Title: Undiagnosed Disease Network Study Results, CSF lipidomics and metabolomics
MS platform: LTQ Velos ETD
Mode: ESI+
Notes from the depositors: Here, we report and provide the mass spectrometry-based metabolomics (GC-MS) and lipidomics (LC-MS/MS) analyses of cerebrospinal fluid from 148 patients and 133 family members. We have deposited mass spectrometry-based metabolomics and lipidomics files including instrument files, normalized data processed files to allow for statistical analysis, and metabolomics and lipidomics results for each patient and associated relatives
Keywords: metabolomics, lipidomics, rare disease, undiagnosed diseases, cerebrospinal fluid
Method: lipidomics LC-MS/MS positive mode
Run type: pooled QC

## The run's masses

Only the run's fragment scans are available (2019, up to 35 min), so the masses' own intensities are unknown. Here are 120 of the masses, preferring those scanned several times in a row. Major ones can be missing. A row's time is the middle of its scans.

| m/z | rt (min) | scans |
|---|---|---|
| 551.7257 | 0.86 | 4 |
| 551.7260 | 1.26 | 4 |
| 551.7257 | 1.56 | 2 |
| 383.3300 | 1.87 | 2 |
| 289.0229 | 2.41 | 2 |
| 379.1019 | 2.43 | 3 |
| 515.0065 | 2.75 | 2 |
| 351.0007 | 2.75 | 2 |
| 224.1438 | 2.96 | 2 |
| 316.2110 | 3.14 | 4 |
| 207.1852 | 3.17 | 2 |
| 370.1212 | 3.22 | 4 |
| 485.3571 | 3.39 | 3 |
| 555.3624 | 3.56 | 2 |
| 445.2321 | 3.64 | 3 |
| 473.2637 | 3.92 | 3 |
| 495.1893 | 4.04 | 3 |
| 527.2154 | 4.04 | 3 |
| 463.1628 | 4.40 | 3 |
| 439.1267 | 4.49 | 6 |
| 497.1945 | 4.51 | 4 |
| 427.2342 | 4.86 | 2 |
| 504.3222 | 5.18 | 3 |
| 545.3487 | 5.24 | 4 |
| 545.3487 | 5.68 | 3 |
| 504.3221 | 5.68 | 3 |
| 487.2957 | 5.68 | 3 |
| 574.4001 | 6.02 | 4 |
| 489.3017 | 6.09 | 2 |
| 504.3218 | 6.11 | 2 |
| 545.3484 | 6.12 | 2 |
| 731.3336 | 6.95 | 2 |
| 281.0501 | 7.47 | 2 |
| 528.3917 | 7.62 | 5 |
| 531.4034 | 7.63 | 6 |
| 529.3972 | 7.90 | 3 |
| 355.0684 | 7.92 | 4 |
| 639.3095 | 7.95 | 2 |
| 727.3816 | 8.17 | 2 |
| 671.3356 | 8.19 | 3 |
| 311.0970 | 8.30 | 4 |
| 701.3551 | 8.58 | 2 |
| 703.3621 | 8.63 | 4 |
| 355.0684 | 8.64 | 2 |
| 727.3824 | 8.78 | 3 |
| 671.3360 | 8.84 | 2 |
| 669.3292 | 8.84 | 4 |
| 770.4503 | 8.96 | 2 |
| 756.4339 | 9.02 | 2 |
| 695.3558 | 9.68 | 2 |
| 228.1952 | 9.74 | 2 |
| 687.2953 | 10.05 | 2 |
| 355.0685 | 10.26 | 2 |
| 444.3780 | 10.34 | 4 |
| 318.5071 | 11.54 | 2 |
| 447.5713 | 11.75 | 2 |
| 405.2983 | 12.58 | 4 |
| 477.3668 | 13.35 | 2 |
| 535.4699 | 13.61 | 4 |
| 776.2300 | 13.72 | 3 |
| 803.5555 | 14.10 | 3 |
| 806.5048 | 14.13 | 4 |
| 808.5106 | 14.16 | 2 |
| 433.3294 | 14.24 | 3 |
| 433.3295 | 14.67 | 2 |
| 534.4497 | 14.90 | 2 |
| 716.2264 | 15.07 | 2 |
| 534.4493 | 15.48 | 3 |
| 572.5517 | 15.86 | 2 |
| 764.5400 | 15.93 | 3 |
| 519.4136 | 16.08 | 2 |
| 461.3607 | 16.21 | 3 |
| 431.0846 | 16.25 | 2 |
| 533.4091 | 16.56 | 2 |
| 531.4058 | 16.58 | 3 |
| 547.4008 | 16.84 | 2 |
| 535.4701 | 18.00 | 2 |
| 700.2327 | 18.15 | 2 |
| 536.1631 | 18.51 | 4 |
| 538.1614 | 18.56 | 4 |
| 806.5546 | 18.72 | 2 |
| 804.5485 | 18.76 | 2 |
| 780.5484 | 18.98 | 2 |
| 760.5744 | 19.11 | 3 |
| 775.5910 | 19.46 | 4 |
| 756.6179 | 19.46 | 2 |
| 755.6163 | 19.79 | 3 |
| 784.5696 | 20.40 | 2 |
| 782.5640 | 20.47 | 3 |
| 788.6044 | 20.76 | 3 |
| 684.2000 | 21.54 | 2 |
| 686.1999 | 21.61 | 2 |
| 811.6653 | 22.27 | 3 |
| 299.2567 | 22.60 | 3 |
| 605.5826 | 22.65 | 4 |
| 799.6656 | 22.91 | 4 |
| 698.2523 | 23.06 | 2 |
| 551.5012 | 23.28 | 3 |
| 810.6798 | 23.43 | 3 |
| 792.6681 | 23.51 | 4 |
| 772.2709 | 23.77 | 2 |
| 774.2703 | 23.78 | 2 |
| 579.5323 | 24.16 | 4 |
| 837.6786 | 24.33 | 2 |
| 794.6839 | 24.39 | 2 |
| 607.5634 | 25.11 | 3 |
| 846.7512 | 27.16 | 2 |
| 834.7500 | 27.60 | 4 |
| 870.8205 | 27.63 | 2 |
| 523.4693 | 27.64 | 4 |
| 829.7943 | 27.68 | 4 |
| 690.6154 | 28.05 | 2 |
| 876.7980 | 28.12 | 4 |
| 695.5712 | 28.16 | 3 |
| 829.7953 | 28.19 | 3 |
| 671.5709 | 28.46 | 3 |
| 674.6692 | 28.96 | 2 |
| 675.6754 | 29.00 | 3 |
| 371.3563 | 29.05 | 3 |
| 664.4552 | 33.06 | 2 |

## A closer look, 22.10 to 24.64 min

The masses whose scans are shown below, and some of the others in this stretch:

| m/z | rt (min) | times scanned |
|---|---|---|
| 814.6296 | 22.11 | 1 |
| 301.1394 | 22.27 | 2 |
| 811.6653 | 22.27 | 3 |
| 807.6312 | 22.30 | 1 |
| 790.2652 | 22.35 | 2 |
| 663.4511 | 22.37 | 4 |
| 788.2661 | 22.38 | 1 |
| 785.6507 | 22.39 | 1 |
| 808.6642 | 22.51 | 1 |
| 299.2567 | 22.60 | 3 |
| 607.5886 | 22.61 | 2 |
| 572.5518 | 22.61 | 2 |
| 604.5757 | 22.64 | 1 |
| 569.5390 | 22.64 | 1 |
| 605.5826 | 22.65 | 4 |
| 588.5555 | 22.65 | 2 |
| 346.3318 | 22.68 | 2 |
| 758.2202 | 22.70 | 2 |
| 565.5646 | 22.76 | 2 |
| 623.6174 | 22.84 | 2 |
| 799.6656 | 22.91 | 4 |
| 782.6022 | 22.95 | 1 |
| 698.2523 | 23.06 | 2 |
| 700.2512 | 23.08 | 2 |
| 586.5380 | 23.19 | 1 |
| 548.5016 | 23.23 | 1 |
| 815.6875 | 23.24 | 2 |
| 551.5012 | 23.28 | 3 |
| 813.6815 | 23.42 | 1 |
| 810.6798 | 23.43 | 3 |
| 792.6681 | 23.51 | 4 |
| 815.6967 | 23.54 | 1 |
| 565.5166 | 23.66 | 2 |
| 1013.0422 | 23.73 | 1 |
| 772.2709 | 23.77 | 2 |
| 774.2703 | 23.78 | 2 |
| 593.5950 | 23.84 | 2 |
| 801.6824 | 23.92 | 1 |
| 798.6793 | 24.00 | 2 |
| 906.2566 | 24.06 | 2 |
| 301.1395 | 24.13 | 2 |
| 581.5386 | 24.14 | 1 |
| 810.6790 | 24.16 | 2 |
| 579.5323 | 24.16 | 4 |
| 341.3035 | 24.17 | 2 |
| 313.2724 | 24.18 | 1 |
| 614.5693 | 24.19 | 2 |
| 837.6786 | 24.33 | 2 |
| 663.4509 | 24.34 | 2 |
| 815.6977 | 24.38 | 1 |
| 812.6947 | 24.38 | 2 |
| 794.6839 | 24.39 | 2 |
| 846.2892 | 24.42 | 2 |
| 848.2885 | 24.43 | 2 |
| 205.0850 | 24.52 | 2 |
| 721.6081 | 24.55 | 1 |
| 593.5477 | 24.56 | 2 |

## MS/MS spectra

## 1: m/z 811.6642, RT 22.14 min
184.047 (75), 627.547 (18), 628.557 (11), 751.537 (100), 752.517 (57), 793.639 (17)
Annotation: Ion formula probably C47H92N2O6P+. A better scan would help confirm this. Some main peaks are unassigned, so the spectrum may be mixed.

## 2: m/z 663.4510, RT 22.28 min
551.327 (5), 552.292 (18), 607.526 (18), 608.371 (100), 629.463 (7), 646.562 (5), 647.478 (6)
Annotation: Composition C42H64O4P+; not identified further. A better scan would help confirm this. Some main peaks are unassigned, so the spectrum may be mixed.

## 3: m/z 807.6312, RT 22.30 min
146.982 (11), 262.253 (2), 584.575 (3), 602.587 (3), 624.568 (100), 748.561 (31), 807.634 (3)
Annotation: Tentatively the lipid SM 40:2;O2 (C45H89N2O6P, [M+Na]+).
Assigned peaks:
- 146.982 C2H5NaO4P+
- 624.568 C40H75NNaO2+
- 748.561 C42H80NNaO6P+ loss of C3H9N
- 807.634 C45H89N2NaO6P+ (precursor)

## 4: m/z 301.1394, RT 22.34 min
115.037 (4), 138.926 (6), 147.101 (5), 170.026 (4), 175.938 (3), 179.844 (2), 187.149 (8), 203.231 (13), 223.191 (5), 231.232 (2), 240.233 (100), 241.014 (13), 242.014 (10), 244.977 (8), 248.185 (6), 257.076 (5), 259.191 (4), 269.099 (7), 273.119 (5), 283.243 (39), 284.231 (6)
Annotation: Composition C16H22NaO4+; not identified further. This ion alone may not settle the call.

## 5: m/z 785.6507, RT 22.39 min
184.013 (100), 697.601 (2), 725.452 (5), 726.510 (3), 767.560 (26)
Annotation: Likely formula C45H89N2O6P ([M+H]+, ion C45H90N2O6P+).

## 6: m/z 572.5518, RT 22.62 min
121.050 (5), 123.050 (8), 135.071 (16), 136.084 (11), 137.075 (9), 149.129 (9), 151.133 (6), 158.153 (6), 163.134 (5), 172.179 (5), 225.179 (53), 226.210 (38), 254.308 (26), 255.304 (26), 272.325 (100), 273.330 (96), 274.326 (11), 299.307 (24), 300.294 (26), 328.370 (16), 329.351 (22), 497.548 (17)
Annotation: Small ions: 158.153 C9H20NO+, 121.050 C5H5N4+. No formula scored well. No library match.

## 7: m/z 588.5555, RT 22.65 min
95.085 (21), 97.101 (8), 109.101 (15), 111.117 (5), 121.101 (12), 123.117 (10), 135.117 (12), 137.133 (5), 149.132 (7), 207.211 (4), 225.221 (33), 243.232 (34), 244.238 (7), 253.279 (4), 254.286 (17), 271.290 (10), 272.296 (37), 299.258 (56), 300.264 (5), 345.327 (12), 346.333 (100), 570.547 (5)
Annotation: Small ions: 149.132 C11H17+, 137.133 C10H17+, 135.117 C10H15+, 123.117 C9H15+, 121.101 C9H13+, 109.101 C8H13+, 97.101 C7H13+, 95.085 C7H11+. No formula scored well. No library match.

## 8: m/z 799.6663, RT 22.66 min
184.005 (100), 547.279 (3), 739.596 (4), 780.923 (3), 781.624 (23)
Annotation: Composition C46H92N2O6P+; not identified further. A better scan would help confirm this. Some main peaks are unassigned, so the spectrum may be mixed.

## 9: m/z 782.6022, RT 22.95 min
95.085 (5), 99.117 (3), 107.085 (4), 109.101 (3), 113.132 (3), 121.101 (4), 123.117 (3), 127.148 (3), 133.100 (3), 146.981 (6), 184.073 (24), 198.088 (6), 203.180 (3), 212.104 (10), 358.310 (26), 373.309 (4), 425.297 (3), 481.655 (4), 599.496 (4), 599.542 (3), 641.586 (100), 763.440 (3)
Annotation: Composition C45H85NO7P+; not identified further.
Assigned peaks:
- 95.085 C7H11+
- 121.101 C9H13+
- 184.073 C5H15NO4P+
- 198.088 C6H17NO4P+
- 212.104 C7H19NO4P+
- 358.310 C24H40NO+
- 373.309 C25H41O2+
- 641.586 C43H77O3+

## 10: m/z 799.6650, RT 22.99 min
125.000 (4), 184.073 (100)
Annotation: Lipid SM 41:2;O2 (C46H91N2O6P, [M+H]+); chains and positions are not fixed.
Assigned peaks:
- 125.000 C2H6O4P+
- 184.073 C5H15NO4P+

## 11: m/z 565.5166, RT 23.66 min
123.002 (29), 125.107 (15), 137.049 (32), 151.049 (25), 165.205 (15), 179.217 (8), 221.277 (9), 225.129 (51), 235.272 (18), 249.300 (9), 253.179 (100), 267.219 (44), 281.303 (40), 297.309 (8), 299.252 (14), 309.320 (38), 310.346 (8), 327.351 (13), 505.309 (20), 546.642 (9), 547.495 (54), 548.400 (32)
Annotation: Ion formula probably C36H69O4+.

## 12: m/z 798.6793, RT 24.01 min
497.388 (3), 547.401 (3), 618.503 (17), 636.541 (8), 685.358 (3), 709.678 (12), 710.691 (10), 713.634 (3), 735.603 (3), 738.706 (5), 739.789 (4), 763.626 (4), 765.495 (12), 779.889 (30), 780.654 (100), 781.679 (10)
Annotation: Ion formula probably C47H92NO8+. A better scan would help confirm this.

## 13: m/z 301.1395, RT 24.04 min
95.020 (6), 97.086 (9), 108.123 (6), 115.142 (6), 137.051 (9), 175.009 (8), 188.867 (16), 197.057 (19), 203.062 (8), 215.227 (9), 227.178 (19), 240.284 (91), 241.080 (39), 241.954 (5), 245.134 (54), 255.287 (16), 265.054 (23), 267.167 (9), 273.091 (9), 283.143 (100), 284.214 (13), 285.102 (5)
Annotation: Ion formula probably C16H22NaO4+. A better scan would help confirm this.

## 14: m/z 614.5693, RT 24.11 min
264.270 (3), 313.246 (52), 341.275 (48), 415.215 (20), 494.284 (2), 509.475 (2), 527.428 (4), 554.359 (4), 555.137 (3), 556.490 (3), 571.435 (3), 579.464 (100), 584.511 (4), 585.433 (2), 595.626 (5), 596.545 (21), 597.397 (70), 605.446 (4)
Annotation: Ion formula probably C37H76NO5+. A better scan would help confirm this.

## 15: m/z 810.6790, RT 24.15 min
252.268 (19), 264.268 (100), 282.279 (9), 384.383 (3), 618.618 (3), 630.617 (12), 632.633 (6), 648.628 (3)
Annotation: hexosylceramide; HexCer 18:1;O2/24:1; C48H91NO8; [M+H]+.
Assigned peaks:
- 252.268 C17H34N+
- 264.268 C18H34N+
- 282.279 C18H36NO+
- 630.617 C42H80NO2+
- 632.633 C42H82NO2+

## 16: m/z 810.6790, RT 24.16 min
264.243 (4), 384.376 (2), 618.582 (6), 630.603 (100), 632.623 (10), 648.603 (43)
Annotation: Likely formula C48H91NO8 ([M+H]+, ion C48H92NO8+). A better scan would help confirm this.
Assigned peaks:
- 618.582 C40H76NO3+
- 630.603 C38H80NO5+
- 632.623 C46H80+•

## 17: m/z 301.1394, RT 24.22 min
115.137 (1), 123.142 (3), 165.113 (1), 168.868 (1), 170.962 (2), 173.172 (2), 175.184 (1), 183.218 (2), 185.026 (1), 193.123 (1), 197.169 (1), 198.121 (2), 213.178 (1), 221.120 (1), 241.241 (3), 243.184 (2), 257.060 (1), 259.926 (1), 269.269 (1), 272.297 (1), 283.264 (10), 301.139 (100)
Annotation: Ion formula probably C16H22NaO4+. This ion alone may not settle the call.

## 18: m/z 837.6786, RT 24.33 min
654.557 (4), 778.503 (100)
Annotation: Composition C47H95N2NaO6P+; not identified further. A better scan would help confirm this. Some main peaks are unassigned, so the spectrum may be mixed.

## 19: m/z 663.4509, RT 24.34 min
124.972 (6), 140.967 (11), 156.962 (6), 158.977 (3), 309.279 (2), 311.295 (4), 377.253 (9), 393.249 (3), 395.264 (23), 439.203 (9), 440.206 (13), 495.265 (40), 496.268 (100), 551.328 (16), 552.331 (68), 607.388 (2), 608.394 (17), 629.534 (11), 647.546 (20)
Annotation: Tentatively Tris(2,4-di-tert-butylphenyl)phosphate, CC(C)(C)c1ccc(OP(=O)(Oc2ccc(C(C)(C)C)cc2C(C)(C)C)Oc2ccc(C(C)(C)C)cc2C(C)(C)C)c(C(C)(C)C)c1 (C42H63O4P, [M+H]+). Some main peaks are unassigned, so the spectrum may be mixed.

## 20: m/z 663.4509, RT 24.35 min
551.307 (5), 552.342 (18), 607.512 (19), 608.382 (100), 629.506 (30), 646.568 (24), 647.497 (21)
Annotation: Composition C42H64O4P+; not identified further. A better scan would help confirm this. Some main peaks are unassigned, so the spectrum may be mixed.

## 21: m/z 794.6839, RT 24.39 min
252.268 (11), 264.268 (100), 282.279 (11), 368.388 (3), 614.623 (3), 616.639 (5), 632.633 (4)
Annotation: Likely formula C48H93NO8 ([M+H-H2O]+, ion C48H92NO7+).
Assigned peaks:
- 252.268 C17H34N+
- 264.268 C18H34N+
- 282.279 C18H36NO+
- 616.639 C42H82NO+

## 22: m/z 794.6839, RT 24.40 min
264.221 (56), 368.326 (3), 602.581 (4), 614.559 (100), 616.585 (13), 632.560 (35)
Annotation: Composition C48H92NO7+; not identified further. A better scan would help confirm this.

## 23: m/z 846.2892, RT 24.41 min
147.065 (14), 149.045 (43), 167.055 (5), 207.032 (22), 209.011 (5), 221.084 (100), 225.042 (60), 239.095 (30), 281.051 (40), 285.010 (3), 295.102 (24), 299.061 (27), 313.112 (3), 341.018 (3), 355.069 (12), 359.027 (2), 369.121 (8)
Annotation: Small ions: 149.045 C5H9O5+, 147.065 C6H11O4+. No formula scored well. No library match.

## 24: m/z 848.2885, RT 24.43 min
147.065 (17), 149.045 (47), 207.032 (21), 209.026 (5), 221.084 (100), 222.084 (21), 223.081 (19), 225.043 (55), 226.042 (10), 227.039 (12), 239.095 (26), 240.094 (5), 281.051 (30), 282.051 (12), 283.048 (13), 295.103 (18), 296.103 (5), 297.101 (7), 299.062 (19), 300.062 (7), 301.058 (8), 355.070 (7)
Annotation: Small ions: 149.045 C5H9O5+, 147.065 C6H11O4+. No formula scored well. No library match.

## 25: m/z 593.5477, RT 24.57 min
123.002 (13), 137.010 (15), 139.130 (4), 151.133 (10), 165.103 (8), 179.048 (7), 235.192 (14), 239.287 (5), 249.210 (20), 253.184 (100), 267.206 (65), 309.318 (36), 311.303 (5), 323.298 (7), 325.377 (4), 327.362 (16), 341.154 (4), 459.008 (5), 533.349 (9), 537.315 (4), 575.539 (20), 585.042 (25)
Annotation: Ion formula probably C38H73O4+. A better scan would help confirm this.

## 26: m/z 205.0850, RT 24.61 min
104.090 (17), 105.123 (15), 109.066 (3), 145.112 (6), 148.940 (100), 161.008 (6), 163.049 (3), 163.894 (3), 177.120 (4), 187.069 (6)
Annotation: Ion formula probably C12H13O3+. A better scan would help confirm this. Some main peaks are unassigned, so the spectrum may be mixed.

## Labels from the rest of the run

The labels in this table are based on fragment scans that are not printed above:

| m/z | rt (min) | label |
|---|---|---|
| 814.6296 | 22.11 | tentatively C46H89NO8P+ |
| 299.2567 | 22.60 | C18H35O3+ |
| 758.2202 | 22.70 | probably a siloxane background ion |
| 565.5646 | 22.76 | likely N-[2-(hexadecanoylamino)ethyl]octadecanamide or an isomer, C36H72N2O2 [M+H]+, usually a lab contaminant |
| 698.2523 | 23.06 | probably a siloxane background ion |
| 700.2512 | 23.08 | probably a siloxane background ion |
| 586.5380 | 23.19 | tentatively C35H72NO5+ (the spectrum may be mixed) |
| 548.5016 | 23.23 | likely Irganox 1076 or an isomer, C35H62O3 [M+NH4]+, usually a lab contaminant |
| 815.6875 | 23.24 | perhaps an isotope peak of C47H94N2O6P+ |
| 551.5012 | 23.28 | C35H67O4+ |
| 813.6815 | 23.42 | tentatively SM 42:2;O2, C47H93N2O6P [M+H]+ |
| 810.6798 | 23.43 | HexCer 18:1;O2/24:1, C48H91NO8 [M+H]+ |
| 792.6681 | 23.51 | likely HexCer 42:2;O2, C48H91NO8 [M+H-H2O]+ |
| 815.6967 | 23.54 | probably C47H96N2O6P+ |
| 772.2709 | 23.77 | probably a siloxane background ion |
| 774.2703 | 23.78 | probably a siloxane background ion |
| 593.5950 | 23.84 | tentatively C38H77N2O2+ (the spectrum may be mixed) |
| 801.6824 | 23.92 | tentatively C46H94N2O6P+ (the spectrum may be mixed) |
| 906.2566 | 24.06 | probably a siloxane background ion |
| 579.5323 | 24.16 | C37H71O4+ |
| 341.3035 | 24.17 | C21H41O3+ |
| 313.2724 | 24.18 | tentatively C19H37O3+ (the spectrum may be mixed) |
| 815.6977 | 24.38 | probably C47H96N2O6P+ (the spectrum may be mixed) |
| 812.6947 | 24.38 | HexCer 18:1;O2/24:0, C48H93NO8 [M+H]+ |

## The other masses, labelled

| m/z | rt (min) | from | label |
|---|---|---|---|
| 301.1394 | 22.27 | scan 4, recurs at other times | probably C16H22NaO4+ (perhaps background, or a peak's tail) |
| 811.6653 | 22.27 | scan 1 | tentatively C47H92N2O6P+ (the spectrum may be mixed) |
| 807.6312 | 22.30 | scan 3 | tentatively SM 40:2;O2, C45H89N2O6P [M+Na]+ |
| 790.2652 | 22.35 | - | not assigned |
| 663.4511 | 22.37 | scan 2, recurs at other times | probably C42H64O4P+ (the spectrum may be mixed) (perhaps background, or a peak's tail) |
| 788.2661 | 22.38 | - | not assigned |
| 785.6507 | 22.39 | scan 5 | probably C45H89N2O6P [M+H]+ |
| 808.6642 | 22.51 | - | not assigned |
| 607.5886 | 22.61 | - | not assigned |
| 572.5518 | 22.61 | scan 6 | not assigned |
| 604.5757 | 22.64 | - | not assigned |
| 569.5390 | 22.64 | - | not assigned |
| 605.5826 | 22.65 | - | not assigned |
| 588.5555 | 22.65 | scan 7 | not assigned |
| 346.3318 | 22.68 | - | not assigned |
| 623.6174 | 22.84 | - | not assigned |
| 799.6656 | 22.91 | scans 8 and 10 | SM 41:2;O2, C46H91N2O6P [M+H]+ |
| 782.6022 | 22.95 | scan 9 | C45H85NO7P+ |
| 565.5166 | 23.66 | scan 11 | tentatively C36H69O4+ |
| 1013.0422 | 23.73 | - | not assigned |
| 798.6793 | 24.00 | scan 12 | tentatively C47H92NO8+ |
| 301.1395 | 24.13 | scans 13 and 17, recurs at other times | tentatively C16H22NaO4+ (perhaps background, or a peak's tail) |
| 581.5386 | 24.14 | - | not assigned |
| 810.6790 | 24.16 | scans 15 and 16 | HexCer 18:1;O2/24:1, C48H91NO8 [M+H]+ |
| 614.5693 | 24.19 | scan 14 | tentatively C37H76NO5+ |
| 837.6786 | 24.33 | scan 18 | probably C47H95N2NaO6P+ (the spectrum may be mixed) |
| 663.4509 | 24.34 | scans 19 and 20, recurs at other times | tentatively Tris(2,4-di-tert-butylphenyl)phosphate, C42H63O4P [M+H]+ (the spectrum may be mixed), usually a lab contaminant (perhaps background, or a peak's tail) |
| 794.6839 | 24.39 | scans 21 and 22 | probably C48H93NO8 [M+H-H2O]+ |
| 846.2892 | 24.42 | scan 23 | not assigned |
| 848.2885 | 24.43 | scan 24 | not assigned |
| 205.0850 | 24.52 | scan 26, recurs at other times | tentatively C12H13O3+ (the spectrum may be mixed) (perhaps background, or a peak's tail) |
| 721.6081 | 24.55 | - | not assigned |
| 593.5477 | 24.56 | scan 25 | tentatively C38H73O4+ |